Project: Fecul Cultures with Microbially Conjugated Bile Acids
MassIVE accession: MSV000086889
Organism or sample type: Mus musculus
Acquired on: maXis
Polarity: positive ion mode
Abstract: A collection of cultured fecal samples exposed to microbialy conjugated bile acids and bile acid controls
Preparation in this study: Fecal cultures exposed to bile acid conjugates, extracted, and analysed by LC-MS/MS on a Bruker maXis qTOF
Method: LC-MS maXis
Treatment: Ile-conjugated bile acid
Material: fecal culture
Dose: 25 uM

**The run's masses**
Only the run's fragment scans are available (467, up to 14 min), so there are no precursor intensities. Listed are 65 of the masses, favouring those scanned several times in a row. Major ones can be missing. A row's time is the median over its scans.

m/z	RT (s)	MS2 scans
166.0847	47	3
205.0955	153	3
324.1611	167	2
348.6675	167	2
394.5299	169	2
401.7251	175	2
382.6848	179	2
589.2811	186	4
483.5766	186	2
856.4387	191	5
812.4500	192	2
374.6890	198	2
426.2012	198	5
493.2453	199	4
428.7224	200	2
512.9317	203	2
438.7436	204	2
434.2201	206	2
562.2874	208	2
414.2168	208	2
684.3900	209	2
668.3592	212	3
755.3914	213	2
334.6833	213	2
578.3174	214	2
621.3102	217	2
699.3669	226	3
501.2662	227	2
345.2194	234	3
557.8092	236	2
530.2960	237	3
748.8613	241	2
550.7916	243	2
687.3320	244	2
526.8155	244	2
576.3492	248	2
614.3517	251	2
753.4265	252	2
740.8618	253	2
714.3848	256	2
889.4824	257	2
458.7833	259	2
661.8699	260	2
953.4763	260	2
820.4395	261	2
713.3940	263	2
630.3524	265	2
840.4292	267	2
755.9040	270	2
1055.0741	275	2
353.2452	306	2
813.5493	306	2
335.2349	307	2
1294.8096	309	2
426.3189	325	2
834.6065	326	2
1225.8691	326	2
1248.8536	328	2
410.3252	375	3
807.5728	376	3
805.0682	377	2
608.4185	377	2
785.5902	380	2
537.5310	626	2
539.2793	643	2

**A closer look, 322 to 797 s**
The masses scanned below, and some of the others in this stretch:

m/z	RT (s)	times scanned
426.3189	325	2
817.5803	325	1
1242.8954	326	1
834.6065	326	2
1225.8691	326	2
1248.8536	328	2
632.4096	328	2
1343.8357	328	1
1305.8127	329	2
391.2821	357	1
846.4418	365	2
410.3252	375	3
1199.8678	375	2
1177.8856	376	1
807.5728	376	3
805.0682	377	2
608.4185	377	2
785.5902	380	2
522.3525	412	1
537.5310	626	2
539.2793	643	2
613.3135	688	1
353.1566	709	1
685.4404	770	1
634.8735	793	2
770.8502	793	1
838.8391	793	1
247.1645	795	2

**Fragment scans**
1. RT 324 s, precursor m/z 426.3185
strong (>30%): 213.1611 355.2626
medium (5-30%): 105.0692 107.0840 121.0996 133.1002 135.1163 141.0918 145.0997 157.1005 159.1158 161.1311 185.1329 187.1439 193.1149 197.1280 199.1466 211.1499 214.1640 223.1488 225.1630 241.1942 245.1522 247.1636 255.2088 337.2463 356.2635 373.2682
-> [M+NH4]+ of C24H40O5. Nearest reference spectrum cholic acid, CC(CCC(=O)O)C1CCC2C3C(O)CC4CC(O)CCC4(C)C3CC(O)C12C; the fit is partial, so an isomer is as likely.
Annotated peaks:
  355.2626 C24H35O2+
  213.1611 C16H21+
  199.1466 C15H19+
  161.1311 C12H17+
  159.1158 C12H15+
  157.1005 C12H13+
  145.0997 C11H13+
  135.1163 C10H15+
  133.1002 C10H13+
  121.0996 C9H13+
  107.0840 C8H11+
  105.0692 C8H9+

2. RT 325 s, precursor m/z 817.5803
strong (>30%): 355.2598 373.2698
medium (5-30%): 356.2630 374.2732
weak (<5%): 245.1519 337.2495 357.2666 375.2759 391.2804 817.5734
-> Appears at about the same time as scan 1, and the two masses fit one molecule, C24H40O5, as [M+NH4]+ there and [2M+H]+ here. That would make the ion C48H81O10+.
Annotated peaks:
  817.5734 C48H81O10+ (precursor)
  373.2698 C24H37O3+
  355.2598 C24H35O2+

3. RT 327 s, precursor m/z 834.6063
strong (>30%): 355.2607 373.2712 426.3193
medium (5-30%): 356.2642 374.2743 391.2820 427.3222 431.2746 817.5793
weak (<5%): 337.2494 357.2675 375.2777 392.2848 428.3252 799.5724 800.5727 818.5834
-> Appears at about the same time as scan 1, and the two masses fit one molecule, C24H40O5, as [M+NH4]+ there and [2M+NH4]+ here. The ion is then C48H84NO10+.
Annotated peaks:
  817.5793 C48H81O10+
  431.2746 C26H39O5+
  426.3193 C24H44NO5+
  391.2820 C24H39O4+
  373.2712 C24H37O3+
  355.2607 C24H35O2+

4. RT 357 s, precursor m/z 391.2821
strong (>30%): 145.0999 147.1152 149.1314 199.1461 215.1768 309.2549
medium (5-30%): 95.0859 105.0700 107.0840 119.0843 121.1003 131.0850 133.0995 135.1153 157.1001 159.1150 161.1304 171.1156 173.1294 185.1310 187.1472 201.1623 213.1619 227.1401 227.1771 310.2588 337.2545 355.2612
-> [M+H]+ of 12-Ketolithocholic acid (C24H38O4); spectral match. CC(CCC(=O)O)C1CCC2C3CCC4CC(O)CCC4(C)C3CC(=O)C12C.
Annotated peaks:
  355.2612 C24H35O2+
  309.2549 C23H33+
  227.1771 C17H23+
  215.1768 C16H23+
  213.1619 C16H21+
  201.1623 C15H21+
  199.1461 C15H19+
  187.1472 C14H19+
  185.1310 C14H17+
  173.1294 C13H17+
  171.1156 C13H15+
  161.1304 C12H17+
  159.1150 C12H15+
  157.1001 C12H13+
  149.1314 C11H17+
  147.1152 C11H15+
  145.0999 C11H13+
  135.1153 C10H15+
  133.0995 C10H13+
  131.0850 C10H11+
  121.1003 C9H13+
  119.0843 C9H11+
  107.0840 C8H11+
  105.0700 C8H9+
  95.0859 C7H11+

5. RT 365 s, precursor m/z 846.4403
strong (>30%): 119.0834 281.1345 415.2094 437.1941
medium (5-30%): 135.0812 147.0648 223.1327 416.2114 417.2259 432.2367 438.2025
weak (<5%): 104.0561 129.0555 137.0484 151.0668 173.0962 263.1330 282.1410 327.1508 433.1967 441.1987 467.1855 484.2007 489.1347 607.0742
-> Best ion formula, uncertain: C48H64NO12+. This ion alone may not settle the call. (p = 0.75).
Annotated peaks:
  441.1987 C29H29O4+
  438.2025 C29H28NO3+
  415.2094 C24H31O6+
  281.1345 C15H21O5+
  223.1327 C13H19O3+
  173.0962 C12H13O+
  147.0648 C6H11O4+
  119.0834 C9H11+

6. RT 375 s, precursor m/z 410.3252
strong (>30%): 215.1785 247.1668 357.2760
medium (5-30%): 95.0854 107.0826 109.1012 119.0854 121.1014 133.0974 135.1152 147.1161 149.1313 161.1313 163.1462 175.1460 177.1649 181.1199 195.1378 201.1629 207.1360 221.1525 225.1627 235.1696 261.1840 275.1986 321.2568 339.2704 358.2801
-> Tentative: Deoxycholic acid (C24H40O4, [M+NH4]+), O=C(O)CCC(C)C1CCC2C3CCC4CC(O)CCC4(C)C3CC(O)C12C, or a close isomer. Could also be ChenoDeoxyCholic acid (CC(CCC(=O)O)C1CCC2C3C(O)CC4CC(O)CCC4(C)C3CCC12C). Compound class: Steroids and steroid derivatives.
Annotated peaks:
  357.2760 C24H37O2+
  321.2568 C24H33+
  221.1525 C14H21O2+
  215.1785 C16H23+
  201.1629 C15H21+
  195.1378 C12H19O2+
  175.1460 C13H19+
  163.1462 C12H19+
  161.1313 C12H17+
  149.1313 C11H17+
  147.1161 C11H15+
  135.1152 C10H15+
  121.1014 C9H13+
  119.0854 C9H11+
  109.1012 C8H13+
  95.0854 C7H11+

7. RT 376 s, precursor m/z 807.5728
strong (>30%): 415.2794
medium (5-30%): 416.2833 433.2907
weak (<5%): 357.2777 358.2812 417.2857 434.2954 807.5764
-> Appears at about the same time as scan 6, and the two masses fit one molecule, C24H40O4, as [M+NH4]+ there and [2M+Na]+ here. That would make the ion C48H80NaO8+.
Annotated peaks:
  807.5764 C48H80NaO8+ (precursor)
  357.2777 C24H37O2+

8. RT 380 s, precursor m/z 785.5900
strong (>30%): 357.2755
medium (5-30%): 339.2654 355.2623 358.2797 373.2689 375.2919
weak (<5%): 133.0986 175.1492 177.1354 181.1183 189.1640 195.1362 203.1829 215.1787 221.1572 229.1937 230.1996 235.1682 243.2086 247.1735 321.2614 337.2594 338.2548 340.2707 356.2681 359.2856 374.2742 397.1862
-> Ion formula C48H81O8+; adduct and structure open. (p = 1.00). Likely class: Steroids and steroid derivatives.
Annotated peaks:
  373.2689 C24H37O3+
  357.2755 C24H37O2+
  355.2623 C24H35O2+
  339.2654 C24H35O+

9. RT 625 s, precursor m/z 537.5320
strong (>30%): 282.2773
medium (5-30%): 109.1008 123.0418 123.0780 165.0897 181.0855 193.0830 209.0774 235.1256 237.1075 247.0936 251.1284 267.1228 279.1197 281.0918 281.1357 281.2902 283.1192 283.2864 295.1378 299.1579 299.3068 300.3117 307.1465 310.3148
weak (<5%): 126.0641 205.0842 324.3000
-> Likely formula C34H68N2O2 ([M+H]+, ion C34H69N2O2+). A better scan would help confirm this. (p = 0.71).
Chance of each structure for C34H68N2O2 [M+H]+:
  N-[2-(hexadecanoylamino)ethyl]hexadecanamide, CCCCCCCCCCCCCCCC(=O)NCCNC(=O)CCCCCCCCCCCCCCC 0.25
  2-hexyl-N-[2-(2-hexyldecanoylamino)ethyl]decanamide, CCCCCCCCC(CCCCCC)C(=O)NCCNC(=O)C(CCCCCC)CCCCCCCC 0.03
  not listed 0.72
Annotated peaks:
  282.2773 C18H36NO+
  281.2902 C18H37N2+
  165.0897 C10H13O2+
  123.0780 C8H11O+
  123.0418 C7H7O2+
  109.1008 C8H13+

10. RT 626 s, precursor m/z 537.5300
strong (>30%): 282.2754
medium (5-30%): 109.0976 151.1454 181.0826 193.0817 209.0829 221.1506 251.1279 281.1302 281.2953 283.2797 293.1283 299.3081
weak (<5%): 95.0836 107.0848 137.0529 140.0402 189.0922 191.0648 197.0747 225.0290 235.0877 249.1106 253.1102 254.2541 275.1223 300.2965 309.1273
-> Likely formula C34H68N2O2 ([M+H]+, ion C34H69N2O2+). A better scan would help confirm this. (p = 0.71).
Chance of each structure for C34H68N2O2 [M+H]+:
  N-[2-(hexadecanoylamino)ethyl]hexadecanamide, CCCCCCCCCCCCCCCC(=O)NCCNC(=O)CCCCCCCCCCCCCCC 0.25
  2-hexyl-N-[2-(2-hexyldecanoylamino)ethyl]decanamide, CCCCCCCCC(CCCCCC)C(=O)NCCNC(=O)C(CCCCCC)CCCCCCCC 0.03
  not listed 0.72
Annotated peaks:
  282.2754 C18H36NO+
  221.1506 C14H21O2+
  151.1454 C11H19+
  95.0836 C7H11+

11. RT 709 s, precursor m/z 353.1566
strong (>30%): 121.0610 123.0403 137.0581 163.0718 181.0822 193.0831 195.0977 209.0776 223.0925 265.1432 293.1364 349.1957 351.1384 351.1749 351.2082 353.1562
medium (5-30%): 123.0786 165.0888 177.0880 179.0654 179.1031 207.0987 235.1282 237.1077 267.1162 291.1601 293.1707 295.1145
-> Best ion formula, uncertain: C16H26NaO7+. The call may need more than this one scan. (p = 0.52).
Annotated peaks:
  353.1562 C16H26NaO7+ (precursor)
  293.1364 C16H21O5+
  267.1162 C12H20NaO5+
  265.1432 C15H21O4+
  235.1282 C12H20NaO3+
  195.0977 C9H16NaO3+
  181.0822 C8H14NaO3+
  179.1031 C9H16NaO2+
  179.0654 C8H12NaO3+
  165.0888 C10H13O2+
  163.0718 C8H12NaO2+
  137.0581 C8H9O2+
  123.0786 C8H11O+
  123.0403 C5H8NaO2+
  121.0610 C6H10NaO+

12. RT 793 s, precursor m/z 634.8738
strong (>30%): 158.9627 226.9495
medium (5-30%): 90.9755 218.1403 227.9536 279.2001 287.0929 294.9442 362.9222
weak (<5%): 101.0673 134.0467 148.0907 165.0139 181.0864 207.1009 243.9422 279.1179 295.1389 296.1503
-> Likely salt cluster ion. (p = 0.80)

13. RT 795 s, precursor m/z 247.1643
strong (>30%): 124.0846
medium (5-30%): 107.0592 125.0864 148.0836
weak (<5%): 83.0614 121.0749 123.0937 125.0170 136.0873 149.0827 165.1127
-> Best ion formula, uncertain: C12H19N6+. (p = 0.74).
Annotated peaks:
  124.0846 C6H10N3+
  107.0592 C6H7N2+

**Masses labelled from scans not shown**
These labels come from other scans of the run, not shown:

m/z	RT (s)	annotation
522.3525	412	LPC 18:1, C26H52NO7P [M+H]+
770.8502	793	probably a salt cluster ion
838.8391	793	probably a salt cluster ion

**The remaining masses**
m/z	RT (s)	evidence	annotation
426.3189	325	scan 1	tentatively cholic acid or an isomer, C24H40O5 [M+NH4]+
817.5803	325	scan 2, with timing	probably [2M+H]+ of the molecule that gives 426.3189 (tentatively cholic acid or an isomer)
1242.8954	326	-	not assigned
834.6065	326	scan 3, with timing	probably [2M+NH4]+ of the molecule that gives 426.3189 (tentatively cholic acid or an isomer)
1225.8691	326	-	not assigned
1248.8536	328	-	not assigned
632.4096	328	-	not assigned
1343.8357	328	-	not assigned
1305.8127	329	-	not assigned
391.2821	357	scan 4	putatively 12-Ketolithocholic acid, C24H38O4 [M+H]+
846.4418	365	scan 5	tentatively C48H64NO12+
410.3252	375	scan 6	tentatively Deoxycholic acid or an isomer, C24H40O4 [M+NH4]+
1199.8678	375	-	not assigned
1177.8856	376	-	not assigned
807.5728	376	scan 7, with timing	probably [2M+Na]+ of the molecule that gives 410.3252 (tentatively Deoxycholic acid or an isomer)
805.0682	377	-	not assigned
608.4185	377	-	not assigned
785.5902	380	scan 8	C48H81O8+
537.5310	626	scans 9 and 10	probably C34H68N2O2 [M+H]+
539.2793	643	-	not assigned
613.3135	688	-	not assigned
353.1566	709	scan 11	tentatively C16H26NaO7+
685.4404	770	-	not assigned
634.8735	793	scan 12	probably a salt cluster ion
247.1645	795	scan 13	tentatively C12H19N6+

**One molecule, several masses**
- At 325 s, 3 masses probably come from one molecule, tentatively cholic acid or an isomer (C24H40O5): 426.3189 [M+NH4]+, 817.5803 [2M+H]+ and 834.6065 [2M+NH4]+.
- At 375 s, 2 masses probably come from one molecule, tentatively Deoxycholic acid or an isomer (C24H40O4): 410.3252 [M+NH4]+ and 807.5728 [2M+Na]+.